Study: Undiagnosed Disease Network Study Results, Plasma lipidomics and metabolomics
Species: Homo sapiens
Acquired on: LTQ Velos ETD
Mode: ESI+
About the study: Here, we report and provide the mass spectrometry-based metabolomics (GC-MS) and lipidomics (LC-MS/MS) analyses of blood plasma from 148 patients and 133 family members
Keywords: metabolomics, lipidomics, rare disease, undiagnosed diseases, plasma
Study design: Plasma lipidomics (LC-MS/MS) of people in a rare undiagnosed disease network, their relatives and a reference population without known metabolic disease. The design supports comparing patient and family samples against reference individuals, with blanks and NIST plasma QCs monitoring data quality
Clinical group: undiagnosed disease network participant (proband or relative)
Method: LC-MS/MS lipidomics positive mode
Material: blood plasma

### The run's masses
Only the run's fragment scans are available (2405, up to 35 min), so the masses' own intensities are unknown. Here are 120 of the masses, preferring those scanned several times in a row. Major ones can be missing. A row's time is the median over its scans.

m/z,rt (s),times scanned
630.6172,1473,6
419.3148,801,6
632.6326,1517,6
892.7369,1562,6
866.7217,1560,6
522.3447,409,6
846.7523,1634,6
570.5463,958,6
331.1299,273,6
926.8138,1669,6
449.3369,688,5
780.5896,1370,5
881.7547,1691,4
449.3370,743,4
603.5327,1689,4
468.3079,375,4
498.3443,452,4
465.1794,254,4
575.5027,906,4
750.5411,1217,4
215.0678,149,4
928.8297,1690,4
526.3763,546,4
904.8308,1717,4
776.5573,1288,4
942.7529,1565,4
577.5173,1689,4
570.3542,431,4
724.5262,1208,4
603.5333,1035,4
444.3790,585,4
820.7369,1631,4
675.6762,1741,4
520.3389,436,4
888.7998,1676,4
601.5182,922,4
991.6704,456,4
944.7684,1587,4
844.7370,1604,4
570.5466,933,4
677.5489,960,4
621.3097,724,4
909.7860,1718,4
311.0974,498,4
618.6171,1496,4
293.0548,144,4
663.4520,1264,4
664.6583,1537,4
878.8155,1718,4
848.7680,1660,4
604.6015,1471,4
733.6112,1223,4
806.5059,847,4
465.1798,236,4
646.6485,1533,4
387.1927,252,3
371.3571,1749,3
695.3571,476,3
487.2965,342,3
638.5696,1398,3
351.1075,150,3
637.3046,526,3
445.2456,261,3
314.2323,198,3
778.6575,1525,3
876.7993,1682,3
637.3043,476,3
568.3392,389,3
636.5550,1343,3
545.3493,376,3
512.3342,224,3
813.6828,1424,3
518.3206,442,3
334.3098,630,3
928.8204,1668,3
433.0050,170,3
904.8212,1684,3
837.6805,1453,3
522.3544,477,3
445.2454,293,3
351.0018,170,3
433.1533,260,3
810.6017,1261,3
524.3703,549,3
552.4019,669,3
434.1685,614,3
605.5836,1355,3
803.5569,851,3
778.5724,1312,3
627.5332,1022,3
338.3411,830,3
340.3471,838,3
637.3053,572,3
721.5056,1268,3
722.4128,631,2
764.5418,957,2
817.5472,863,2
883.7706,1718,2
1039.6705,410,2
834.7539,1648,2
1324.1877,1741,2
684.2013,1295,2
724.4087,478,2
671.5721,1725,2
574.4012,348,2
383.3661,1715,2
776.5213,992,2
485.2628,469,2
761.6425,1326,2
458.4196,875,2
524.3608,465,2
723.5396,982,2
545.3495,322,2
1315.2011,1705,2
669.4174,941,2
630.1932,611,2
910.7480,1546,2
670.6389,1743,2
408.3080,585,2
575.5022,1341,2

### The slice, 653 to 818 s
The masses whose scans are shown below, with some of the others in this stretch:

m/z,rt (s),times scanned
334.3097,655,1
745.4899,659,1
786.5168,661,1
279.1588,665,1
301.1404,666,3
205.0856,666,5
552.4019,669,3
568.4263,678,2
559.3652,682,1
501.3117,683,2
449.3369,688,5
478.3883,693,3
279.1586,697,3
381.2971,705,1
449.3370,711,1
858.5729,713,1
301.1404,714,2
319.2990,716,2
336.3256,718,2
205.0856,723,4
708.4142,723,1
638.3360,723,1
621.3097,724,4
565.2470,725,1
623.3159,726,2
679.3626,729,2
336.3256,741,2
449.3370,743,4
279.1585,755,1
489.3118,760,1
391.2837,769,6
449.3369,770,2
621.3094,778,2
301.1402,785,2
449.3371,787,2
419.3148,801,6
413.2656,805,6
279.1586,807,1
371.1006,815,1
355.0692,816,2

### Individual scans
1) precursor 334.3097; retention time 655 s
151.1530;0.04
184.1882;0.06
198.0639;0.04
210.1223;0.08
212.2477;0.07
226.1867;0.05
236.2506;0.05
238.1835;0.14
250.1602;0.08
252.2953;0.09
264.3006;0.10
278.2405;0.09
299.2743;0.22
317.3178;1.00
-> Ion formula probably C22H40NO+. Some main peaks are unassigned, so the spectrum may be mixed.

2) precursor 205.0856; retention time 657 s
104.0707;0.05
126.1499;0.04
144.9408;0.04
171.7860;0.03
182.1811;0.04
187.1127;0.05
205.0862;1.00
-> Ion formula probably C12H13O3+. A better scan would help confirm this.

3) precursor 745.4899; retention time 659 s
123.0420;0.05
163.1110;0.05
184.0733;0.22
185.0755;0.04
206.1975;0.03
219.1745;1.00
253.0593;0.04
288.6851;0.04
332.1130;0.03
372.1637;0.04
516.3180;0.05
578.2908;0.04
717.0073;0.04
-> Ion formula probably C44H65N4O6+. Another ion of the same compound would help confirm this.
Peak formulas, by exact mass: 163.1110 C11H15O+; 219.1745 C15H23O+

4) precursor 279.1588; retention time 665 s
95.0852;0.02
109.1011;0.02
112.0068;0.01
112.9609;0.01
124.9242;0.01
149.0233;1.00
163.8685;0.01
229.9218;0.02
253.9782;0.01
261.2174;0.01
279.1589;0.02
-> [M+H]+ of C16H22O4; a weak lead is Dibutyl phthalate, CCCCOC(=O)c1ccccc1C(=O)OCCCC or something close to it. Class: Benzene and substituted derivatives.
Peak formulas, by exact mass: 149.0233 C8H5O3+ loss of C8H18O; 279.1589 C16H23O4+ (precursor)

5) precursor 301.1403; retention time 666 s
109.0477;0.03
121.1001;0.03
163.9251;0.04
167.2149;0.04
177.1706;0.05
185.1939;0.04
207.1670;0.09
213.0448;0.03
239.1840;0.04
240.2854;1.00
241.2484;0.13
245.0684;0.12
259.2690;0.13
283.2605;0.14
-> Ion formula probably C16H22NaO4+. A better scan would help confirm this.

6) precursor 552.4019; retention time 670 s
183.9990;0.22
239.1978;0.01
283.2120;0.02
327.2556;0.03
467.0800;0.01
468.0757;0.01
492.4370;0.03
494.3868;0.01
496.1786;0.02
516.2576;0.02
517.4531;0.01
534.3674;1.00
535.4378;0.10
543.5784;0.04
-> Ion formula C28H59NO7P+; adduct and structure open. Class: Glycerophospholipids. A better scan would help confirm this.

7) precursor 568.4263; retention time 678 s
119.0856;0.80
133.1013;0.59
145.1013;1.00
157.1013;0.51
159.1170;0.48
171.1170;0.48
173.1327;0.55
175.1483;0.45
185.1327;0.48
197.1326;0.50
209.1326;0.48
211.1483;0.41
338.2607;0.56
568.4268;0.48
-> By mass alone: 173.1327 C13H17+, 171.1170 C13H15+, 159.1170 C12H15+, 157.1013 C12H13+, 145.1013 C11H13+, 133.1013 C10H13+, 119.0856 C9H11+. Candidate ion formulas, none certain: C36H59NO2P+ 0.17.

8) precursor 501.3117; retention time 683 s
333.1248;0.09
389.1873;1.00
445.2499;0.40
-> Likely formula C30H45O4P ([M+H]+, ion C30H46O4P+).
Possible structures for C30H45O4P [M+H]+ (probability): CC1c2cc(C(C)(C)C)cc(C(C)(C)C)c2OP(=O)(O)Oc2c1cc(C(C)(C)C)cc2C(C)(C)C, p=22%; Cc1c(C(C)(C)C)cc(C(C)(C)C)c2c1-c1c(C)c(C(C)(C)C)cc(C(C)(C)C)c1OP(=O)(O)O2, p=6%; CC(C)(C)c1cc2c(c(C(C)(C)C)c1)OP(=O)(O)Oc1c(cc(C(C)(C)C)cc1C(C)(C)C)CC2, p=4%; not listed, p=68%
Peak formulas, by exact mass: 333.1248 C18H22O4P+ loss of C12H24; 389.1873 C22H30O4P+ loss of C8H16; 445.2499 C26H38O4P+ loss of C4H8

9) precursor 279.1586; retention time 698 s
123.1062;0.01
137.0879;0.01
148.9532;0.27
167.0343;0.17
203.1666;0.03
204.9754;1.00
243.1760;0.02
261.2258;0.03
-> Ion formula C16H23O4+; adduct and structure open. A better scan would help confirm this. Some main peaks are unassigned, so the spectrum may be mixed.

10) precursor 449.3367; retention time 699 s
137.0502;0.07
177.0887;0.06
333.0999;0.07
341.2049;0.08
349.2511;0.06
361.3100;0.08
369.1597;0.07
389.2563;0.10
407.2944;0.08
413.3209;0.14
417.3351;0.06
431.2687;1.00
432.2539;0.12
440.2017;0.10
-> Ion formula probably C26H45N2O4+. A better scan would help confirm this. Some main peaks are unassigned, so the spectrum may be mixed.

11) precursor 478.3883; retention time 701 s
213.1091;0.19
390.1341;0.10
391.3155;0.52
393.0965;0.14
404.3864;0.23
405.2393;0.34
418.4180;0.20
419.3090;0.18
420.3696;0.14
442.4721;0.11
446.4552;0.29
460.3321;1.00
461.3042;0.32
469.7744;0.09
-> Ion formula probably C29H52NO4+. A better scan would help confirm this. Some main peaks are unassigned, so the spectrum may be mixed.

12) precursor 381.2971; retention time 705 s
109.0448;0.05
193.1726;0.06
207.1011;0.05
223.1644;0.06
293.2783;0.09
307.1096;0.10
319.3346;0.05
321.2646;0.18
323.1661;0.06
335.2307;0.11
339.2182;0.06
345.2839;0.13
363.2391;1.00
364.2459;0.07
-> Ion formula probably C21H42NaO4+. A better scan would help confirm this. Some main peaks are unassigned, so the spectrum may be mixed.

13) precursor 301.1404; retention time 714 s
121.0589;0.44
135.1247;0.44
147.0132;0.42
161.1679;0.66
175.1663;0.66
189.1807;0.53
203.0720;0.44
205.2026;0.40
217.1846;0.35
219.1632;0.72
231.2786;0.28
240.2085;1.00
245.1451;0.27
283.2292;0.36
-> Ion formula C16H22NaO4+; adduct and structure open. A better scan would help confirm this. Some main peaks are unassigned, so the spectrum may be mixed.

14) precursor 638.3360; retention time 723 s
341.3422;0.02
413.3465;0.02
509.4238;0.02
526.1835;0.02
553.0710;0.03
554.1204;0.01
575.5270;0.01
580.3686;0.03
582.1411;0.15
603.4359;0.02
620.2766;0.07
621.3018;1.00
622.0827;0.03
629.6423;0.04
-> Ion formula probably C33H54NO7P2+. Another ion of the same compound would help confirm this.

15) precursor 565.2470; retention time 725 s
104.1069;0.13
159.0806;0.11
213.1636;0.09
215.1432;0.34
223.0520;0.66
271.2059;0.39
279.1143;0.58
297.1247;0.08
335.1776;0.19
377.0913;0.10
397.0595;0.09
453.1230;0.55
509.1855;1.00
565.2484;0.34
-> Ion formula probably C29H43O7P2+.
Peak formulas, by exact mass: 159.0806 C11H11O+; 213.1636 C16H21+; 215.1432 C15H19O+; 223.0520 C11H12O3P+; 271.2059 C19H27O+; 279.1143 C15H20O3P+; 297.1247 C15H22O4P+; 335.1776 C19H28O3P+; 377.0913 C15H23O7P2+ loss of C14H20; 397.0595 C17H19O7P2+ loss of C12H24; 453.1230 C21H27O7P2+ loss of C8H16; 509.1855 C25H35O7P2+ loss of C4H8; 565.2484 C29H43O7P2+ (precursor)

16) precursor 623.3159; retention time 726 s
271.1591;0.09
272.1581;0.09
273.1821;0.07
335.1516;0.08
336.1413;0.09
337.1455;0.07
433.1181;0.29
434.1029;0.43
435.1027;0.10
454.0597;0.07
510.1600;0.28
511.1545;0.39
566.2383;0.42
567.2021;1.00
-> Ion formula C33H51O7P2+; adduct and structure open. What was isolated is the M+2 isotope of that ion.

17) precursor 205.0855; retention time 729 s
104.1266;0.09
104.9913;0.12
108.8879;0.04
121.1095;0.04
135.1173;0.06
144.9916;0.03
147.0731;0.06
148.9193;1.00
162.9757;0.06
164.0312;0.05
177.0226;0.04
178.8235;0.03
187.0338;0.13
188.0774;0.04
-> Ion formula probably C12H13O3+. A better scan would help confirm this. Some main peaks are unassigned, so the spectrum may be mixed.

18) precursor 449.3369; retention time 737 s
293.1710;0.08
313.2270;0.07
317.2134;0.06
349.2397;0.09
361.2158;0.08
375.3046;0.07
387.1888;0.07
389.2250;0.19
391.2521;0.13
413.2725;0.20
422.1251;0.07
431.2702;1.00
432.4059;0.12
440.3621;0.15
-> Ion formula probably C26H45N2O4+. A better scan would help confirm this. Some main peaks are unassigned, so the spectrum may be mixed.

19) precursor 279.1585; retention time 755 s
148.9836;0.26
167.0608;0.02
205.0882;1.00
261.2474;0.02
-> Ion formula probably C16H23O4+. Some main peaks are unassigned, so the spectrum may be mixed.

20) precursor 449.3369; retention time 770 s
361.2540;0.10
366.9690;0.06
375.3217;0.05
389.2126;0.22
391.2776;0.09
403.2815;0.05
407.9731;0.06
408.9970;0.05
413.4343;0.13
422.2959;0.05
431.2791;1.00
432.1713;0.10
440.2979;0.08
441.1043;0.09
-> Ion formula probably C26H45N2O4+. A better scan would help confirm this. Some main peaks are unassigned, so the spectrum may be mixed.

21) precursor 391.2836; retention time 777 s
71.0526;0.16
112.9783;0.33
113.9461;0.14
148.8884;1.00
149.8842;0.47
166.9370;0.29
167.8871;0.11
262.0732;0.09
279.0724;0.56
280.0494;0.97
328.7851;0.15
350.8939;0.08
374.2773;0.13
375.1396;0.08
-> Ion formula probably C24H39O4+. Some main peaks are unassigned, so the spectrum may be mixed.

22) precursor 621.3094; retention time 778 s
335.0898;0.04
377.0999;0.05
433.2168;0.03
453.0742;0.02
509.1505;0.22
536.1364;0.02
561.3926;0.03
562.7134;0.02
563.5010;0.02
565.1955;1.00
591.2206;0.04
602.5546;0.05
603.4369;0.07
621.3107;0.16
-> Ion formula C33H51O7P2+; adduct and structure open. A better scan would help confirm this. Some main peaks are unassigned, so the spectrum may be mixed.

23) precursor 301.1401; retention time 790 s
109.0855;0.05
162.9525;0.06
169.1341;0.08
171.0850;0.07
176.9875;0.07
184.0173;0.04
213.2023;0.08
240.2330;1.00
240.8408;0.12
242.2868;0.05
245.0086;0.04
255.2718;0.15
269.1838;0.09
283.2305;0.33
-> Ion formula C16H22NaO4+; adduct and structure open. Another ion of the same compound would help confirm this.

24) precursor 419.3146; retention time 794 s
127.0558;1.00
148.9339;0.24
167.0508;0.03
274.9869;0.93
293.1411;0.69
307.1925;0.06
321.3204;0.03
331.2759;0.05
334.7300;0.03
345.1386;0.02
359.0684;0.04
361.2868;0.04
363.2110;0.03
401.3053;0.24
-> Ion formula C26H43O4+; adduct and structure open. A better scan would help confirm this. Some main peaks are unassigned, so the spectrum may be mixed.

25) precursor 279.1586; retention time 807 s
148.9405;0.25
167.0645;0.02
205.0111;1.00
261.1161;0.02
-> Ion formula probably C16H23O4+. Some main peaks are unassigned, so the spectrum may be mixed.

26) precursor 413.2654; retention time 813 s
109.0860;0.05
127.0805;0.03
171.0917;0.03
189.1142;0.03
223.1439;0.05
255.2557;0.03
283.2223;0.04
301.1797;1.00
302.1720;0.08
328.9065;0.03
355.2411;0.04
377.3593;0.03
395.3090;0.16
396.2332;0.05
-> Ion formula probably C24H38NaO4+.
Peak formulas, by exact mass: 301.1797 C19H25O3+

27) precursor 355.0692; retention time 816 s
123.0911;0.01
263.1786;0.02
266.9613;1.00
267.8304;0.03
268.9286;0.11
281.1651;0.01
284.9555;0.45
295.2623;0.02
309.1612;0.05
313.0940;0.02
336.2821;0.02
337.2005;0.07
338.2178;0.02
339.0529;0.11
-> Reads as siloxane background ion. A better scan would help confirm this.

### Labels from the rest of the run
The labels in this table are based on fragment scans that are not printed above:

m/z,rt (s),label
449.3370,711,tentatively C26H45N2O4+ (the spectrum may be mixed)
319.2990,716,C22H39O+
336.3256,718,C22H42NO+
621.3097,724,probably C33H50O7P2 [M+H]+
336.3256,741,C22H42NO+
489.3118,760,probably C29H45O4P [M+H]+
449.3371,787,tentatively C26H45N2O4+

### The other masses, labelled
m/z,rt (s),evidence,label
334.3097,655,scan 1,tentatively C22H40NO+ (the spectrum may be mixed)
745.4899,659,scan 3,tentatively C44H65N4O6+
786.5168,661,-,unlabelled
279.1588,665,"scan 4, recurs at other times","tentatively Dibutyl phthalate or an isomer, C16H22O4 [M+H]+, usually a lab contaminant (perhaps background, or a peak's tail)"
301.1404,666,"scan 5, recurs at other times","tentatively C16H22NaO4+ (perhaps background, or a peak's tail)"
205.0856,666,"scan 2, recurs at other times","tentatively C12H13O3+ (perhaps background, or a peak's tail)"
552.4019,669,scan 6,probably C28H59NO7P+
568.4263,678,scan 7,unlabelled
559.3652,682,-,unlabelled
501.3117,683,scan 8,probably C30H45O4P [M+H]+
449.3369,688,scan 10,tentatively C26H45N2O4+ (the spectrum may be mixed)
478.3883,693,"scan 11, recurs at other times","tentatively C29H52NO4+ (the spectrum may be mixed) (perhaps background, or a peak's tail)"
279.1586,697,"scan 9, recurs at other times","probably C16H23O4+ (the spectrum may be mixed) (perhaps background, or a peak's tail)"
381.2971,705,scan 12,tentatively C21H42NaO4+ (the spectrum may be mixed)
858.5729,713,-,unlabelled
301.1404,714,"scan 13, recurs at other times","probably C16H22NaO4+ (the spectrum may be mixed) (perhaps background, or a peak's tail)"
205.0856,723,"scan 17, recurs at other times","tentatively C12H13O3+ (the spectrum may be mixed) (perhaps background, or a peak's tail)"
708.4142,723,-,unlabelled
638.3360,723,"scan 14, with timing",probably [M+NH4]+ of the molecule that gives 621.3097 (C33H50O7P2)
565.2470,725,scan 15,tentatively C29H43O7P2+
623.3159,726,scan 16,perhaps an isotope peak of C33H51O7P2+
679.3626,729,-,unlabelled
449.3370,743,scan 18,tentatively C26H45N2O4+ (the spectrum may be mixed)
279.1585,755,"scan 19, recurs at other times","tentatively C16H23O4+ (the spectrum may be mixed) (perhaps background, or a peak's tail)"
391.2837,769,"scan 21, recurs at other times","tentatively C24H39O4+ (the spectrum may be mixed) (perhaps background, or a peak's tail)"
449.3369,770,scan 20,tentatively C26H45N2O4+ (the spectrum may be mixed)
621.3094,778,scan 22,probably C33H51O7P2+ (the spectrum may be mixed)
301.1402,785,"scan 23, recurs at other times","probably C16H22NaO4+ (perhaps background, or a peak's tail)"
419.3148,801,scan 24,probably C26H43O4+ (the spectrum may be mixed)
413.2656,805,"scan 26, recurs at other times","tentatively C24H38NaO4+ (perhaps background, or a peak's tail)"
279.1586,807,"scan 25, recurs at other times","tentatively C16H23O4+ (the spectrum may be mixed) (perhaps background, or a peak's tail)"
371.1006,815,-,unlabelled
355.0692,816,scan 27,probably a siloxane background ion

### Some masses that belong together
- At 724 s, 2 masses probably come from one molecule, C33H50O7P2: 621.3097 [M+H]+ and 638.3360 [M+NH4]+.